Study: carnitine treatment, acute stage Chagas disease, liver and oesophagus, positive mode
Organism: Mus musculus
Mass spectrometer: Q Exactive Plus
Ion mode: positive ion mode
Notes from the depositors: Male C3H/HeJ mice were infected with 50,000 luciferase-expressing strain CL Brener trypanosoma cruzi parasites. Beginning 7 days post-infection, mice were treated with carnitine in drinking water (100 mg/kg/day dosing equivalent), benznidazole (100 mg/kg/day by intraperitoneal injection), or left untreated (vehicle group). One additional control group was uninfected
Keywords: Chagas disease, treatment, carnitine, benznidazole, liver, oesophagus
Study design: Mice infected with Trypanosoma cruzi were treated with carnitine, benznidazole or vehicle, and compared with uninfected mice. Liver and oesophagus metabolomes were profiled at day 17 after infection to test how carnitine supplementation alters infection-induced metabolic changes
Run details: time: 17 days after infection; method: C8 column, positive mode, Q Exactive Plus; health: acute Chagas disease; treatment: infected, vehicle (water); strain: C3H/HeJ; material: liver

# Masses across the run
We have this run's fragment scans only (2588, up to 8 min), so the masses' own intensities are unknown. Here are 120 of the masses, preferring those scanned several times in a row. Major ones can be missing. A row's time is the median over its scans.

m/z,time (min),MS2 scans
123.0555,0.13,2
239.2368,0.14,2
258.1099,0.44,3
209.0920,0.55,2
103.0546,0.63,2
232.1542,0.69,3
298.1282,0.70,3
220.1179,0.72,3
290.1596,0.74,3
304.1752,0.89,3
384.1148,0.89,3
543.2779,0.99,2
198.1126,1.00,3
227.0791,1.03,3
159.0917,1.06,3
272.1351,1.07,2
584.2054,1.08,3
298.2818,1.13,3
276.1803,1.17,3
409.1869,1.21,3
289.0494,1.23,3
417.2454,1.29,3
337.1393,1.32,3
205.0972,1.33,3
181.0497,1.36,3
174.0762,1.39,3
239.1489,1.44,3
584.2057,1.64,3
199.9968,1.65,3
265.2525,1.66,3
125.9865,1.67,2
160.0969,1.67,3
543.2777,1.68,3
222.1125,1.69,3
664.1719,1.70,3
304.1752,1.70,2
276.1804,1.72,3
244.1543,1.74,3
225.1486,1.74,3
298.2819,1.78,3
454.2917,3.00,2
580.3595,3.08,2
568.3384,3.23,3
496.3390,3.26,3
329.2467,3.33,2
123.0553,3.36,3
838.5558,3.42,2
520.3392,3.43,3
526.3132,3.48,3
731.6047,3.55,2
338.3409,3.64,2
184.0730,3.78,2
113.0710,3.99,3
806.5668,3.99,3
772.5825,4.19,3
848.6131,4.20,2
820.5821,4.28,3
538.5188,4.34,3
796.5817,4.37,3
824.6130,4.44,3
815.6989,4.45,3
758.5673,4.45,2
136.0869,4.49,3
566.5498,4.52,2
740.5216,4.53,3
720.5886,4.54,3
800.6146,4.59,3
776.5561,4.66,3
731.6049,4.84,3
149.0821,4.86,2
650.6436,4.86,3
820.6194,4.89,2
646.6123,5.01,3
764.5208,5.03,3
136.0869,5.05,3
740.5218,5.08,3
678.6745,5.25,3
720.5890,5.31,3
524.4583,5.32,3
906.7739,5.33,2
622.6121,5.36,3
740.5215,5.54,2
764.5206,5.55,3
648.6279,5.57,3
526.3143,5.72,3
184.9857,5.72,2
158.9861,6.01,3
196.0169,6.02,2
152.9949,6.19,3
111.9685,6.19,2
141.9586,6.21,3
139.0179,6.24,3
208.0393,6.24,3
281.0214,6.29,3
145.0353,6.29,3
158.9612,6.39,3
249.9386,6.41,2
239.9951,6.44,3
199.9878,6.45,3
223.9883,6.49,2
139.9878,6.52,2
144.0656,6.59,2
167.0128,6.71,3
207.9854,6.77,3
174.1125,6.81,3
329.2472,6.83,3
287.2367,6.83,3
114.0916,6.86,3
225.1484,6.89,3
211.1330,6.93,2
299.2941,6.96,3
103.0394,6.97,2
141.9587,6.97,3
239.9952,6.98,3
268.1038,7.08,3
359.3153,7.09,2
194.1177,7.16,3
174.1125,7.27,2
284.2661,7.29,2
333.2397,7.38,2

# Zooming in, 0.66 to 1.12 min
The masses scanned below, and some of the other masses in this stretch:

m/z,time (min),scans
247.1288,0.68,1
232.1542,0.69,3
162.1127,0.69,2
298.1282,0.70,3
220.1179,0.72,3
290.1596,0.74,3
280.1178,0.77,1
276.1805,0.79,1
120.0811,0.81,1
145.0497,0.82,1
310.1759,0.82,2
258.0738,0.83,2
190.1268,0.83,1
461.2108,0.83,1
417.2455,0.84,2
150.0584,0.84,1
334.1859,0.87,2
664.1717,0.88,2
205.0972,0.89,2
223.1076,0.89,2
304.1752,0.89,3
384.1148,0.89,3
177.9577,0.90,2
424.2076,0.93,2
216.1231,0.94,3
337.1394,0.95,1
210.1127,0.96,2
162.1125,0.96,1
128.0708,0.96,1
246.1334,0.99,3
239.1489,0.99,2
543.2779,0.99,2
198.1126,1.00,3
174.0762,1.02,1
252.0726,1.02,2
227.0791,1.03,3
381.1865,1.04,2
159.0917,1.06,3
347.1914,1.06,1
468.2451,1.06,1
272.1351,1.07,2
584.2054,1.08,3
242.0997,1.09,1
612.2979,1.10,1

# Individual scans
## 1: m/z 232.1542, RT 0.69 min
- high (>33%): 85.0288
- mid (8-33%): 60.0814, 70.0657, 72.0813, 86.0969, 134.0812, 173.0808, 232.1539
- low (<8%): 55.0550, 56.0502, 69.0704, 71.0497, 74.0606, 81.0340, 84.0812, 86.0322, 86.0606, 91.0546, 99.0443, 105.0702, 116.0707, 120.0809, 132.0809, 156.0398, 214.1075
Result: CAR 4:0, C11H21NO4, [M+H]+; acylcarnitine by its class-specific fragments.
Assigned peaks:
- m/z 60.0814 C3H10N+
- m/z 70.0657 C4H8N+
- m/z 72.0813 C4H10N+
- m/z 84.0812 C5H10N+
- m/z 85.0288 C4H5O2+
- m/z 86.0969 C5H12N+
- m/z 134.0812 C5H12NO3+ loss of C6H10O
- m/z 173.0808 C8H13O4+ loss of C3H9N
- m/z 232.1539 C11H22NO4+ (precursor)

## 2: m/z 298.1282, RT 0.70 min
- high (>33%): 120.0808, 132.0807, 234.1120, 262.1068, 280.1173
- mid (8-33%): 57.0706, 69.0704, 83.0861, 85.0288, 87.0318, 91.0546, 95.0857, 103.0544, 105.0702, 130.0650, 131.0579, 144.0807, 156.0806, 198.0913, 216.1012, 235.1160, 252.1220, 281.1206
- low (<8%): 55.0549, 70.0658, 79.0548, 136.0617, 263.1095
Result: Likely formula C14H19NO6 ([M+H]+, ion C14H20NO6+). Class: Carboxylic acids and derivatives.
Assigned peaks:
- m/z 55.0549 C4H7+
- m/z 57.0706 C4H9+
- m/z 69.0704 C5H9+
- m/z 70.0658 C4H8N+
- m/z 79.0548 C6H7+
- m/z 83.0861 C6H11+
- m/z 85.0288 C4H5O2+
- m/z 91.0546 C7H7+
- m/z 95.0857 C7H11+
- m/z 103.0544 C8H7+
- m/z 105.0702 C8H9+
- m/z 120.0808 C8H10N+
- m/z 130.0650 C9H8N+
- m/z 132.0807 C9H10N+
- m/z 144.0807 C10H10N+
- m/z 156.0806 C11H10N+
- m/z 198.0913 C13H12NO+
- m/z 216.1012 C13H14NO2+
- m/z 234.1120 C13H16NO3+ loss of CH2O2 + H2O
- m/z 262.1068 C14H16NO4+ loss of 2 H2O
- m/z 280.1173 C14H18NO5+ loss of H2O
Structure candidates for C14H19NO6 [M+H]+, most likely first:
- O=C(O)C(Cc1ccccc1)NCC1(O)OCC(O)C1O: 0.24
- O=C(O)C(Cc1ccccc1)NCC(=O)C(O)C(O)CO: 0.19
- not listed: 0.57

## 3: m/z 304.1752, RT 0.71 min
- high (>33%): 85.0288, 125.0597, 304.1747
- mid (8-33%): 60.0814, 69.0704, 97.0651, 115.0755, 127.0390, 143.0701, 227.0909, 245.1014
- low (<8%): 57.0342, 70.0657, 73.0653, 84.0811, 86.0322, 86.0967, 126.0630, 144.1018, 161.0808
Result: Level 3: CAR 7:1;O2 | C14H25NO6 | [M+H]+.
Assigned peaks:
- m/z 60.0814 C3H10N+
- m/z 69.0704 C5H9+
- m/z 73.0653 C4H9O+
- m/z 85.0288 C4H5O2+
- m/z 97.0651 C6H9O+
- m/z 115.0755 C6H11O2+
- m/z 125.0597 C7H9O2+
- m/z 127.0390 C6H7O3+
- m/z 143.0701 C7H11O3+
- m/z 144.1018 C7H14NO2+
- m/z 161.0808 C7H13O4+
- m/z 227.0909 C11H15O5+
- m/z 245.1014 C11H17O6+ loss of C3H9N
- m/z 304.1747 C14H26NO6+ (precursor)

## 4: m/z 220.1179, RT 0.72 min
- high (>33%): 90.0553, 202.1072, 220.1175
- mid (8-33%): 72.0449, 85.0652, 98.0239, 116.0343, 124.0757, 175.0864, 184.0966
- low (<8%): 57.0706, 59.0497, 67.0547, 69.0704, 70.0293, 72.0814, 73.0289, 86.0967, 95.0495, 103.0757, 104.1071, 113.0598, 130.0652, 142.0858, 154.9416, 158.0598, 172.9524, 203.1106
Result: pantothenic acid, C9H17NO5, [M+H]+, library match (level 2). SMILES CC(C)(CO)C(O)C(=O)NCCC(=O)O. (Organic oxygen compounds / Organooxygen compounds).
Assigned peaks:
- m/z 57.0706 C4H9+
- m/z 59.0497 C3H7O+
- m/z 67.0547 C5H7+
- m/z 69.0704 C5H9+
- m/z 70.0293 C3H4NO+
- m/z 72.0449 C3H6NO+
- m/z 73.0289 C3H5O2+
- m/z 85.0652 C5H9O+
- m/z 86.0967 C5H12N+
- m/z 90.0553 C3H8NO2+
- m/z 95.0495 C6H7O+
- m/z 98.0239 C4H4NO2+
- m/z 103.0757 C5H11O2+ from *C(O)C(C)(C)CO
- m/z 113.0598 C6H9O2+
- m/z 116.0343 C4H6NO3+ from *C(=O)NCCC(=O)O
- m/z 124.0757 C7H10NO+
- m/z 142.0858 C7H12NO2+ loss of C2H6O3
- m/z 184.0966 C9H14NO3+ loss of 2 H2O
- m/z 202.1072 C9H16NO4+ loss of H2O
- m/z 220.1175 C9H18NO5+ (precursor)

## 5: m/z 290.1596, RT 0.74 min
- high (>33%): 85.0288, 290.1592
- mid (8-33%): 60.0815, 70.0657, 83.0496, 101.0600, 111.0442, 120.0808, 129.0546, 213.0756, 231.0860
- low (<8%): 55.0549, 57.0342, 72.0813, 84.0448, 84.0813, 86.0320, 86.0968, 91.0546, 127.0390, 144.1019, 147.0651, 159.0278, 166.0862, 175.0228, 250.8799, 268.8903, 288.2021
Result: [M+H]+ of CAR 6:1;O2, C13H23NO6 (rule-based lipid annotation).
Assigned peaks:
- m/z 55.0549 C4H7+
- m/z 60.0815 C3H10N+
- m/z 70.0657 C4H8N+
- m/z 72.0813 C4H10N+
- m/z 83.0496 C5H7O+
- m/z 84.0813 C5H10N+
- m/z 85.0288 C4H5O2+
- m/z 86.0968 C5H12N+
- m/z 101.0600 C5H9O2+
- m/z 111.0442 C6H7O2+
- m/z 120.0808 C8H10N+
- m/z 127.0390 C6H7O3+
- m/z 129.0546 C6H9O3+
- m/z 144.1019 C7H14NO2+
- m/z 147.0651 C6H11O4+
- m/z 213.0756 C10H13O5+
- m/z 231.0860 C10H15O6+ loss of C3H9N
- m/z 290.1592 C13H24NO6+ (precursor)

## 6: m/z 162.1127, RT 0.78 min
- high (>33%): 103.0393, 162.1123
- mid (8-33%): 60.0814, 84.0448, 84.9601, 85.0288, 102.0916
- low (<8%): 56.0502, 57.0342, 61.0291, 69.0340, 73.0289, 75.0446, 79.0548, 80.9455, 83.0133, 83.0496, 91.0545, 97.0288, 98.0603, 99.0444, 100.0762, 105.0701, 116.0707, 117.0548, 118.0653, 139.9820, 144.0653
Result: Composition C7H16NO3+; not identified further. Class: Organonitrogen compounds.
Assigned peaks:
- m/z 56.0502 C3H6N+
- m/z 57.0342 C3H5O+
- m/z 60.0814 C3H10N+
- m/z 61.0291 C2H5O2+
- m/z 69.0340 C4H5O+
- m/z 73.0289 C3H5O2+ loss of C4H11NO
- m/z 75.0446 C3H7O2+ loss of C4H9NO
- m/z 79.0548 C6H7+
- m/z 83.0133 C4H3O2+
- m/z 83.0496 C5H7O+
- m/z 84.0448 C4H6NO+
- m/z 85.0288 C4H5O2+
- m/z 91.0545 C7H7+
- m/z 98.0603 C5H8NO+
- m/z 99.0444 C5H7O2+
- m/z 100.0762 C5H10NO+ loss of C2H6O2
- m/z 102.0916 C5H12NO+ loss of C2H4O2
- m/z 103.0393 C4H7O3+ loss of C3H9N
- m/z 116.0707 C5H10NO2+ loss of C2H6O
- m/z 117.0548 C5H9O3+ loss of C2H7N
- m/z 162.1123 C7H16NO3+ (precursor)

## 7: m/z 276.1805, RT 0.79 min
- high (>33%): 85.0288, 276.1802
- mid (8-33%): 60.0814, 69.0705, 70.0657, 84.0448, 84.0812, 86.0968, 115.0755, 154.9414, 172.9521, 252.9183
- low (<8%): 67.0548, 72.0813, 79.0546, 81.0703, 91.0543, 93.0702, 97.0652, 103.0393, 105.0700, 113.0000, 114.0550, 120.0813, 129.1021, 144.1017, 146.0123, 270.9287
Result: [M+H]+ of CAR 6:0;O, C13H25NO5 (rule-based lipid annotation).
Assigned peaks:
- m/z 60.0814 C3H10N+
- m/z 67.0548 C5H7+
- m/z 69.0705 C5H9+
- m/z 70.0657 C4H8N+
- m/z 72.0813 C4H10N+
- m/z 79.0546 C6H7+
- m/z 81.0703 C6H9+
- m/z 84.0448 C4H6NO+
- m/z 84.0812 C5H10N+
- m/z 85.0288 C4H5O2+
- m/z 86.0968 C5H12N+
- m/z 91.0543 C7H7+
- m/z 93.0702 C7H9+
- m/z 97.0652 C6H9O+
- m/z 103.0393 C4H7O3+
- m/z 105.0700 C8H9+
- m/z 114.0550 C5H8NO2+
- m/z 115.0755 C6H11O2+
- m/z 120.0813 C8H10N+
- m/z 144.1017 C7H14NO2+
- m/z 276.1802 C13H26NO5+ (precursor)

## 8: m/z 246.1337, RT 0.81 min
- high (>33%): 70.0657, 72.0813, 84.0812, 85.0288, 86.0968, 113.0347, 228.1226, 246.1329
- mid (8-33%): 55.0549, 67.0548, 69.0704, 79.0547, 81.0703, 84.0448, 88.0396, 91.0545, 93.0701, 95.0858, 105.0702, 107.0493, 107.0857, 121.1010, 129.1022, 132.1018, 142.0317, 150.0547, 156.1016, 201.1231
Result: Tentative composition C11H20NO5+. Another ion of the same compound would help confirm this.
Assigned peaks:
- m/z 55.0549 C4H7+
- m/z 67.0548 C5H7+
- m/z 69.0704 C5H9+
- m/z 70.0657 C4H8N+
- m/z 72.0813 C4H10N+
- m/z 79.0547 C6H7+
- m/z 81.0703 C6H9+
- m/z 84.0448 C4H6NO+
- m/z 84.0812 C5H10N+
- m/z 85.0288 C4H5O2+
- m/z 86.0968 C5H12N+
- m/z 88.0396 C3H6NO2+
- m/z 91.0545 C7H7+
- m/z 93.0701 C7H9+
- m/z 95.0858 C7H11+
- m/z 105.0702 C8H9+
- m/z 107.0493 C7H7O+
- m/z 107.0857 C8H11+
- m/z 121.1010 C9H13+
- m/z 132.1018 C6H14NO2+
- m/z 150.0547 C8H8NO2+
- m/z 156.1016 C8H14NO2+ loss of C3H6O3
- m/z 228.1226 C11H18NO4+ loss of H2O
- m/z 246.1329 C11H20NO5+ (precursor)

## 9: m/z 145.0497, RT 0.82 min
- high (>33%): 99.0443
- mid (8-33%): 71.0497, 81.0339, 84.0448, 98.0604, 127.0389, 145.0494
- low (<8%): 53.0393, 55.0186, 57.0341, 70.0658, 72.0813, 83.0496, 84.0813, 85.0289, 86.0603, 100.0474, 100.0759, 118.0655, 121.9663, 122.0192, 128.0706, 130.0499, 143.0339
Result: Composition C6H9O4+; not identified further.
Assigned peaks:
- m/z 53.0393 C4H5+ loss of C2H4O4
- m/z 55.0186 C3H3O+ loss of C3H6O3
- m/z 57.0341 C3H5O+ loss of C3H4O3
- m/z 71.0497 C4H7O+ loss of C2H2O3
- m/z 81.0339 C5H5O+ loss of CH2O2 + H2O
- m/z 85.0289 C4H5O2+ loss of C2H4O2
- m/z 99.0443 C5H7O2+ loss of CH2O2
- m/z 127.0389 C6H7O3+ loss of H2O
- m/z 145.0494 C6H9O4+ (precursor)

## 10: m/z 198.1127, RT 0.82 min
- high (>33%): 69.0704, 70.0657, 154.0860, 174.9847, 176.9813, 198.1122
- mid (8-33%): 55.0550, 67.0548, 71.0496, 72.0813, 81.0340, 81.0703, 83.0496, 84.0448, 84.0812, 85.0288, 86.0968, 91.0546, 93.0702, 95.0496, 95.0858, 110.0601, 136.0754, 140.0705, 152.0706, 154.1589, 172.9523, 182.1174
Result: Composition C10H16NO3+; not identified further.
Assigned peaks:
- m/z 55.0550 C4H7+
- m/z 67.0548 C5H7+
- m/z 69.0704 C5H9+
- m/z 70.0657 C4H8N+
- m/z 71.0496 C4H7O+
- m/z 72.0813 C4H10N+
- m/z 81.0340 C5H5O+
- m/z 81.0703 C6H9+
- m/z 83.0496 C5H7O+
- m/z 84.0448 C4H6NO+
- m/z 84.0812 C5H10N+
- m/z 85.0288 C4H5O2+
- m/z 86.0968 C5H12N+
- m/z 91.0546 C7H7+
- m/z 93.0702 C7H9+
- m/z 95.0496 C6H7O+
- m/z 95.0858 C7H11+
- m/z 110.0601 C6H8NO+ loss of C4H8O2
- m/z 136.0754 C8H10NO+ loss of C2H6O2
- m/z 140.0705 C7H10NO2+ loss of C3H6O
- m/z 152.0706 C8H10NO2+ loss of C2H6O
- m/z 154.0860 C8H12NO2+ loss of C2H4O
- m/z 198.1122 C10H16NO3+ (precursor)

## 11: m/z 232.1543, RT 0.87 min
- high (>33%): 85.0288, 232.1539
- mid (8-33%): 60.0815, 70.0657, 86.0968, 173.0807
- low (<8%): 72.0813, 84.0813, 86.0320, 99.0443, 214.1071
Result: [M+H]+ of CAR 4:0, C11H21NO4 (rule-based lipid annotation). Branching and the place of the chain on the backbone are not determined.
Assigned peaks:
- m/z 60.0815 C3H10N+
- m/z 70.0657 C4H8N+
- m/z 72.0813 C4H10N+
- m/z 85.0288 C4H5O2+
- m/z 86.0968 C5H12N+
- m/z 173.0807 C8H13O4+ loss of C3H9N
- m/z 232.1539 C11H22NO4+ (precursor)

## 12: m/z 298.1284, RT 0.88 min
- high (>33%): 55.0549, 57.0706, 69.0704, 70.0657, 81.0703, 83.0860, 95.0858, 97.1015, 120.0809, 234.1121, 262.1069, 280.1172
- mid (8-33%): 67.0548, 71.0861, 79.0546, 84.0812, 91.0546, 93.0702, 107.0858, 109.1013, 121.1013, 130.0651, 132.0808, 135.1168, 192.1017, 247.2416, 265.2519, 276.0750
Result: Likely formula C14H19NO6 ([M+H]+, ion C14H20NO6+).
Assigned peaks:
- m/z 55.0549 C4H7+
- m/z 57.0706 C4H9+
- m/z 67.0548 C5H7+
- m/z 69.0704 C5H9+
- m/z 70.0657 C4H8N+
- m/z 71.0861 C5H11+
- m/z 79.0546 C6H7+
- m/z 81.0703 C6H9+
- m/z 83.0860 C6H11+
- m/z 84.0812 C5H10N+
- m/z 91.0546 C7H7+
- m/z 93.0702 C7H9+
- m/z 95.0858 C7H11+
- m/z 97.1015 C7H13+
- m/z 107.0858 C8H11+
- m/z 109.1013 C8H13+
- m/z 120.0809 C8H10N+
- m/z 121.1013 C9H13+
- m/z 130.0651 C9H8N+
- m/z 132.0808 C9H10N+
- m/z 135.1168 C10H15+
- m/z 192.1017 C11H14NO2+
- m/z 234.1121 C13H16NO3+ loss of CH2O2 + H2O
- m/z 262.1069 C14H16NO4+ loss of 2 H2O
- m/z 280.1172 C14H18NO5+ loss of H2O

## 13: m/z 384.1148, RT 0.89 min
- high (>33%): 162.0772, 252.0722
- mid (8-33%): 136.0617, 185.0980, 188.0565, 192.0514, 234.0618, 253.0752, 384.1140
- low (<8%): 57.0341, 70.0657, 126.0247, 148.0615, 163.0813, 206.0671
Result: S-N6-succinyladenosine, C14H17N5O8, [M+H]+, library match (level 2). SMILES O=C(O)CC(Nc1ncnc2c1ncn2C1OC(CO)C(O)C1O)C(=O)O. (Purine nucleosides).
Assigned peaks:
- m/z 57.0341 C3H5O+
- m/z 136.0617 C5H6N5+ protonated adenine
- m/z 384.1140 C14H18N5O8+ (precursor)

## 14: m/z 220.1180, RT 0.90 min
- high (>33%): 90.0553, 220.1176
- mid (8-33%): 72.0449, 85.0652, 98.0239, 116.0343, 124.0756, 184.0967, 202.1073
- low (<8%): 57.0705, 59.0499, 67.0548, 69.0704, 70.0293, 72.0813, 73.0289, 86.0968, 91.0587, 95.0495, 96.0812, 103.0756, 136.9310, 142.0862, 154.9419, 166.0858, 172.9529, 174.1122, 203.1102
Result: Level 2: pantothenic acid | C9H17NO5 | [M+H]+ | OCC(C)(C)C(O)C(=O)NCCC(=O)O. Class: Organic oxygen compounds / Organooxygen compounds.
Assigned peaks:
- m/z 57.0705 C4H9+
- m/z 59.0499 C3H7O+
- m/z 67.0548 C5H7+
- m/z 69.0704 C5H9+
- m/z 70.0293 C3H4NO+
- m/z 72.0449 C3H6NO+
- m/z 73.0289 C3H5O2+
- m/z 85.0652 C5H9O+
- m/z 86.0968 C5H12N+
- m/z 90.0553 C3H8NO2+
- m/z 95.0495 C6H7O+
- m/z 98.0239 C4H4NO2+
- m/z 103.0756 C5H11O2+ from *C(O)C(C)(C)CO
- m/z 116.0343 C4H6NO3+ from *C(=O)NCCC(=O)O
- m/z 124.0756 C7H10NO+
- m/z 142.0862 C7H12NO2+ loss of C2H6O3
- m/z 166.0858 C9H12NO2+ loss of 3 H2O
- m/z 174.1122 C8H16NO3+ loss of CH2O2
- m/z 184.0967 C9H14NO3+ loss of 2 H2O
- m/z 202.1073 C9H16NO4+ loss of H2O
- m/z 220.1176 C9H18NO5+ (precursor)

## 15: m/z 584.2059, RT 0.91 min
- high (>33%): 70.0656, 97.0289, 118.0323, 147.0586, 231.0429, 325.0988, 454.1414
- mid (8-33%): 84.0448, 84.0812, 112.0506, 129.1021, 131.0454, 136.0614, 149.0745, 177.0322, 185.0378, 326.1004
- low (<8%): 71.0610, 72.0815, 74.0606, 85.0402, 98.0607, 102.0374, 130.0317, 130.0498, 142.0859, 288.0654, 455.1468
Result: Likely formula C21H37N5O10S2 ([M+H]+, ion C21H38N5O10S2+).
Assigned peaks:
- m/z 70.0656 C4H8N+
- m/z 71.0610 C3H7N2+
- m/z 72.0815 C4H10N+
- m/z 74.0606 C3H8NO+
- m/z 84.0448 C4H6NO+
- m/z 84.0812 C5H10N+
- m/z 85.0402 C3H5N2O+
- m/z 97.0289 C5H5O2+
- m/z 98.0607 C5H8NO+
- m/z 102.0374 C4H8NS+
- m/z 112.0506 C4H6N3O+
- m/z 118.0323 C4H8NOS+
- m/z 129.1021 C6H13N2O+
- m/z 130.0317 C5H8NOS+
- m/z 130.0498 C5H8NO3+
- m/z 131.0454 C4H7N2O3+
- m/z 142.0859 C7H12NO2+
- m/z 147.0586 C5H11N2OS+
- m/z 149.0745 C5H13N2OS+
- m/z 185.0378 C7H9N2O2S+
Structure candidates for C21H37N5O10S2 [M+H]+, most likely first:
- CC(C)(CO)C(O)C(=O)NCCC(=O)NCCSSCC(NC(=O)CCC(N)C(=O)O)C(=O)NCC(=O)O (in silico): 0.23
- not listed: 0.77

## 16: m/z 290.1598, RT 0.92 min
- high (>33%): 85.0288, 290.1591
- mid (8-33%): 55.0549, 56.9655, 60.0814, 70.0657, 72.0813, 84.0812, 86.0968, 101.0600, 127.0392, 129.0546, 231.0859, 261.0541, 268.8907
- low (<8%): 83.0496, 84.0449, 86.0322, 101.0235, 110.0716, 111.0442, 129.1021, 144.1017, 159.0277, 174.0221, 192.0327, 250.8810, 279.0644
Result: [M+H]+ of CAR 6:1;O2, C13H23NO6 (rule-based lipid annotation). The places of the oxygens and of any double bond are not determined.
Assigned peaks:
- m/z 55.0549 C4H7+
- m/z 60.0814 C3H10N+
- m/z 70.0657 C4H8N+
- m/z 72.0813 C4H10N+
- m/z 83.0496 C5H7O+
- m/z 84.0449 C4H6NO+
- m/z 84.0812 C5H10N+
- m/z 85.0288 C4H5O2+
- m/z 86.0968 C5H12N+
- m/z 101.0235 C4H5O3+
- m/z 101.0600 C5H9O2+
- m/z 111.0442 C6H7O2+
- m/z 127.0392 C6H7O3+
- m/z 129.0546 C6H9O3+
- m/z 144.1017 C7H14NO2+
- m/z 231.0859 C10H15O6+ loss of C3H9N
- m/z 290.1591 C13H24NO6+ (precursor)

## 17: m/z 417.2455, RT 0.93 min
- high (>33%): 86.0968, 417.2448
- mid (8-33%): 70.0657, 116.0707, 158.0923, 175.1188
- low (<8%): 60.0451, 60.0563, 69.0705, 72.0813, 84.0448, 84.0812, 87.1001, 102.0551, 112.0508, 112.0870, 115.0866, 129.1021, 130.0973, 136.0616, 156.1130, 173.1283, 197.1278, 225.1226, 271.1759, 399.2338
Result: Likely formula C17H32N6O6 ([M+H]+, ion C17H33N6O6+). Class: Polypeptides.
Assigned peaks:
- m/z 60.0451 C2H6NO+
- m/z 69.0705 C5H9+
- m/z 70.0657 C4H8N+
- m/z 72.0813 C4H10N+
- m/z 84.0812 C5H10N+
- m/z 86.0968 C5H12N+
- m/z 112.0508 C4H6N3O+
- m/z 112.0870 C5H10N3+
- m/z 115.0866 C5H11N2O+
- m/z 116.0707 C5H10NO2+
- m/z 156.1130 C7H14N3O+
- m/z 158.0923 C6H12N3O2+
- m/z 175.1188 C6H15N4O2+
- m/z 271.1759 C12H23N4O3+
- m/z 417.2448 C17H33N6O6+ (precursor)

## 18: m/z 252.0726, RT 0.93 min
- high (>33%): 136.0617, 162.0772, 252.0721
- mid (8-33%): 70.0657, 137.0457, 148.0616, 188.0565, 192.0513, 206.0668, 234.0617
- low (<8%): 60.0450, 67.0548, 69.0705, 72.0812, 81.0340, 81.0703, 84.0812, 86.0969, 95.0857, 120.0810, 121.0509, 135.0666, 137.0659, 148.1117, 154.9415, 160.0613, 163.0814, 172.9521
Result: Composition C9H10N5O4+; not identified further.
Assigned peaks:
- m/z 81.0703 C6H9+
- m/z 121.0509 C5H5N4+
- m/z 135.0666 C6H7N4+
- m/z 136.0617 C5H6N5+
- m/z 137.0457 C5H5N4O+
- m/z 162.0772 C7H8N5+ loss of C2H2O4
- m/z 188.0565 C8H6N5O+ loss of CH2O2 + H2O
- m/z 192.0513 C7H6N5O2+ loss of C2H4O2
- m/z 206.0668 C8H8N5O2+ loss of CH2O2
- m/z 234.0617 C9H8N5O3+ loss of H2O
- m/z 252.0721 C9H10N5O4+ (precursor)

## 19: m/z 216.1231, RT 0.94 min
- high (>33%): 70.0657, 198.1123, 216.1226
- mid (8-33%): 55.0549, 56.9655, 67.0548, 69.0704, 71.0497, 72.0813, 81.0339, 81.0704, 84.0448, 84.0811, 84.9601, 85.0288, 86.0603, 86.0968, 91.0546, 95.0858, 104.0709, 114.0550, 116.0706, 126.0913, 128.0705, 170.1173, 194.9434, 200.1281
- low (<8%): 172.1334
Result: Tentative composition C10H18NO4+.
Assigned peaks:
- m/z 55.0549 C4H7+
- m/z 67.0548 C5H7+
- m/z 69.0704 C5H9+
- m/z 70.0657 C4H8N+
- m/z 71.0497 C4H7O+
- m/z 72.0813 C4H10N+
- m/z 81.0339 C5H5O+
- m/z 81.0704 C6H9+
- m/z 84.0448 C4H6NO+
- m/z 84.0811 C5H10N+
- m/z 85.0288 C4H5O2+
- m/z 86.0603 C4H8NO+
- m/z 86.0968 C5H12N+
- m/z 91.0546 C7H7+
- m/z 95.0858 C7H11+
- m/z 104.0709 C4H10NO2+
- m/z 114.0550 C5H8NO2+
- m/z 116.0706 C5H10NO2+
- m/z 126.0913 C7H12NO+ loss of C3H6O3
- m/z 128.0705 C6H10NO2+ loss of C4H8O2
- m/z 170.1173 C9H16NO2+ loss of CH2O2
- m/z 172.1334 C9H18NO2+ loss of CO2
- m/z 198.1123 C10H16NO3+ loss of H2O
- m/z 216.1226 C10H18NO4+ (precursor)

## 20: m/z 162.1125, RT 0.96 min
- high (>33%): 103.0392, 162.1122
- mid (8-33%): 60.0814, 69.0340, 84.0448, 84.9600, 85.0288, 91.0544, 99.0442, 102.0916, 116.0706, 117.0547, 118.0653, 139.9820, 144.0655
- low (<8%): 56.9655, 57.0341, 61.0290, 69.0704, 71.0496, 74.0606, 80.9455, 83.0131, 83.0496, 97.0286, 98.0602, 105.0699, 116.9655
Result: Composition C7H16NO3+; not identified further.
Assigned peaks:
- m/z 57.0341 C3H5O+
- m/z 60.0814 C3H10N+
- m/z 61.0290 C2H5O2+
- m/z 69.0340 C4H5O+
- m/z 69.0704 C5H9+ loss of C2H7NO3
- m/z 71.0496 C4H7O+ loss of C3H9NO2
- m/z 74.0606 C3H8NO+ loss of C4H8O2
- m/z 83.0131 C4H3O2+
- m/z 83.0496 C5H7O+
- m/z 84.0448 C4H6NO+
- m/z 85.0288 C4H5O2+
- m/z 91.0544 C7H7+
- m/z 98.0602 C5H8NO+
- m/z 99.0442 C5H7O2+
- m/z 102.0916 C5H12NO+ loss of C2H4O2
- m/z 103.0392 C4H7O3+ loss of C3H9N
- m/z 116.0706 C5H10NO2+ loss of C2H6O
- m/z 117.0547 C5H9O3+ loss of C2H7N
- m/z 162.1122 C7H16NO3+ (precursor)

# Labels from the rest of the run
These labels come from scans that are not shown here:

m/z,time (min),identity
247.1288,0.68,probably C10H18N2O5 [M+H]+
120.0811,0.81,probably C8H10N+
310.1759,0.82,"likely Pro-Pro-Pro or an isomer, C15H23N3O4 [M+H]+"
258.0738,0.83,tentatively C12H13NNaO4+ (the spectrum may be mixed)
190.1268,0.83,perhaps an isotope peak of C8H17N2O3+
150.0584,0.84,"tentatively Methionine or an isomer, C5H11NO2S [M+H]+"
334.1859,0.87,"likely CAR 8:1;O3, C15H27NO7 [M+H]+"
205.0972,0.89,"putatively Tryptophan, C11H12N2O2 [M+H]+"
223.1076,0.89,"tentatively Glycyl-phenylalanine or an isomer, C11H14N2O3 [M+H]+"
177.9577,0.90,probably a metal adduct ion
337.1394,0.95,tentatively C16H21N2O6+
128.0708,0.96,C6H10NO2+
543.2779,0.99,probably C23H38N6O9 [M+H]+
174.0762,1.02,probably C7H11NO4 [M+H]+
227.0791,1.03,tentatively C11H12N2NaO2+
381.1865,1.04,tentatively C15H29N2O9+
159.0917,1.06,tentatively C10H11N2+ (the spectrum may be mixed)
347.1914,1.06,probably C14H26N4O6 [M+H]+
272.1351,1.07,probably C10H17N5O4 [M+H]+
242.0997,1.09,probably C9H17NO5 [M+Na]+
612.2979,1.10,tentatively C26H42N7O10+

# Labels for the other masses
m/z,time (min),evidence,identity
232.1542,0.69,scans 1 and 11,"CAR 4:0, C11H21NO4 [M+H]+"
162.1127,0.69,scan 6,C7H16NO3+
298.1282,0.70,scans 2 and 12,probably C14H19NO6 [M+H]+
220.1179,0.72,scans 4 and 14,"putatively pantothenic acid, C9H17NO5 [M+H]+"
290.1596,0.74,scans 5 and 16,"CAR 6:1;O2, C13H23NO6 [M+H]+"
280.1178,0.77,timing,probably [M+H-H2O]+ of the molecule that gives 298.1282 (C14H19NO6)
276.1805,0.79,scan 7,"CAR 6:0;O, C13H25NO5 [M+H]+"
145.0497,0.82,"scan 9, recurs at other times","C6H9O4+ (perhaps background, or a peak's tail)"
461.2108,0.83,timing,probably [M+2Na-H]+ of the molecule that gives 417.2455 (C17H32N6O6)
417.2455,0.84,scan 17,probably C17H32N6O6 [M+H]+
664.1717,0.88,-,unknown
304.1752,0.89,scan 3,"CAR 7:1;O2, C14H25NO6 [M+H]+"
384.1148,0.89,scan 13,"putatively S-N6-succinyladenosine, C14H17N5O8 [M+H]+"
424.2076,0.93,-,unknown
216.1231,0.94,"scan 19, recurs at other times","tentatively C10H18NO4+ (perhaps background, or a peak's tail)"
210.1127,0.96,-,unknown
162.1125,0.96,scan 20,C7H16NO3+
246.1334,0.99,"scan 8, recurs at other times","tentatively C11H20NO5+ (perhaps background, or a peak's tail)"
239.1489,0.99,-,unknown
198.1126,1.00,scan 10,C10H16NO3+
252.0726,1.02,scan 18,C9H10N5O4+
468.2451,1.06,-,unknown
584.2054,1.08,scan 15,probably C21H37N5O10S2 [M+H]+

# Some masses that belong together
- At 0.70 min, 2 masses probably come from one molecule, C14H19NO6: 298.1282 [M+H]+ and 280.1178 [M+H-H2O]+.
- At 0.84 min, 2 masses probably come from one molecule, C17H32N6O6: 417.2455 [M+H]+ and 461.2108 [M+2Na-H]+.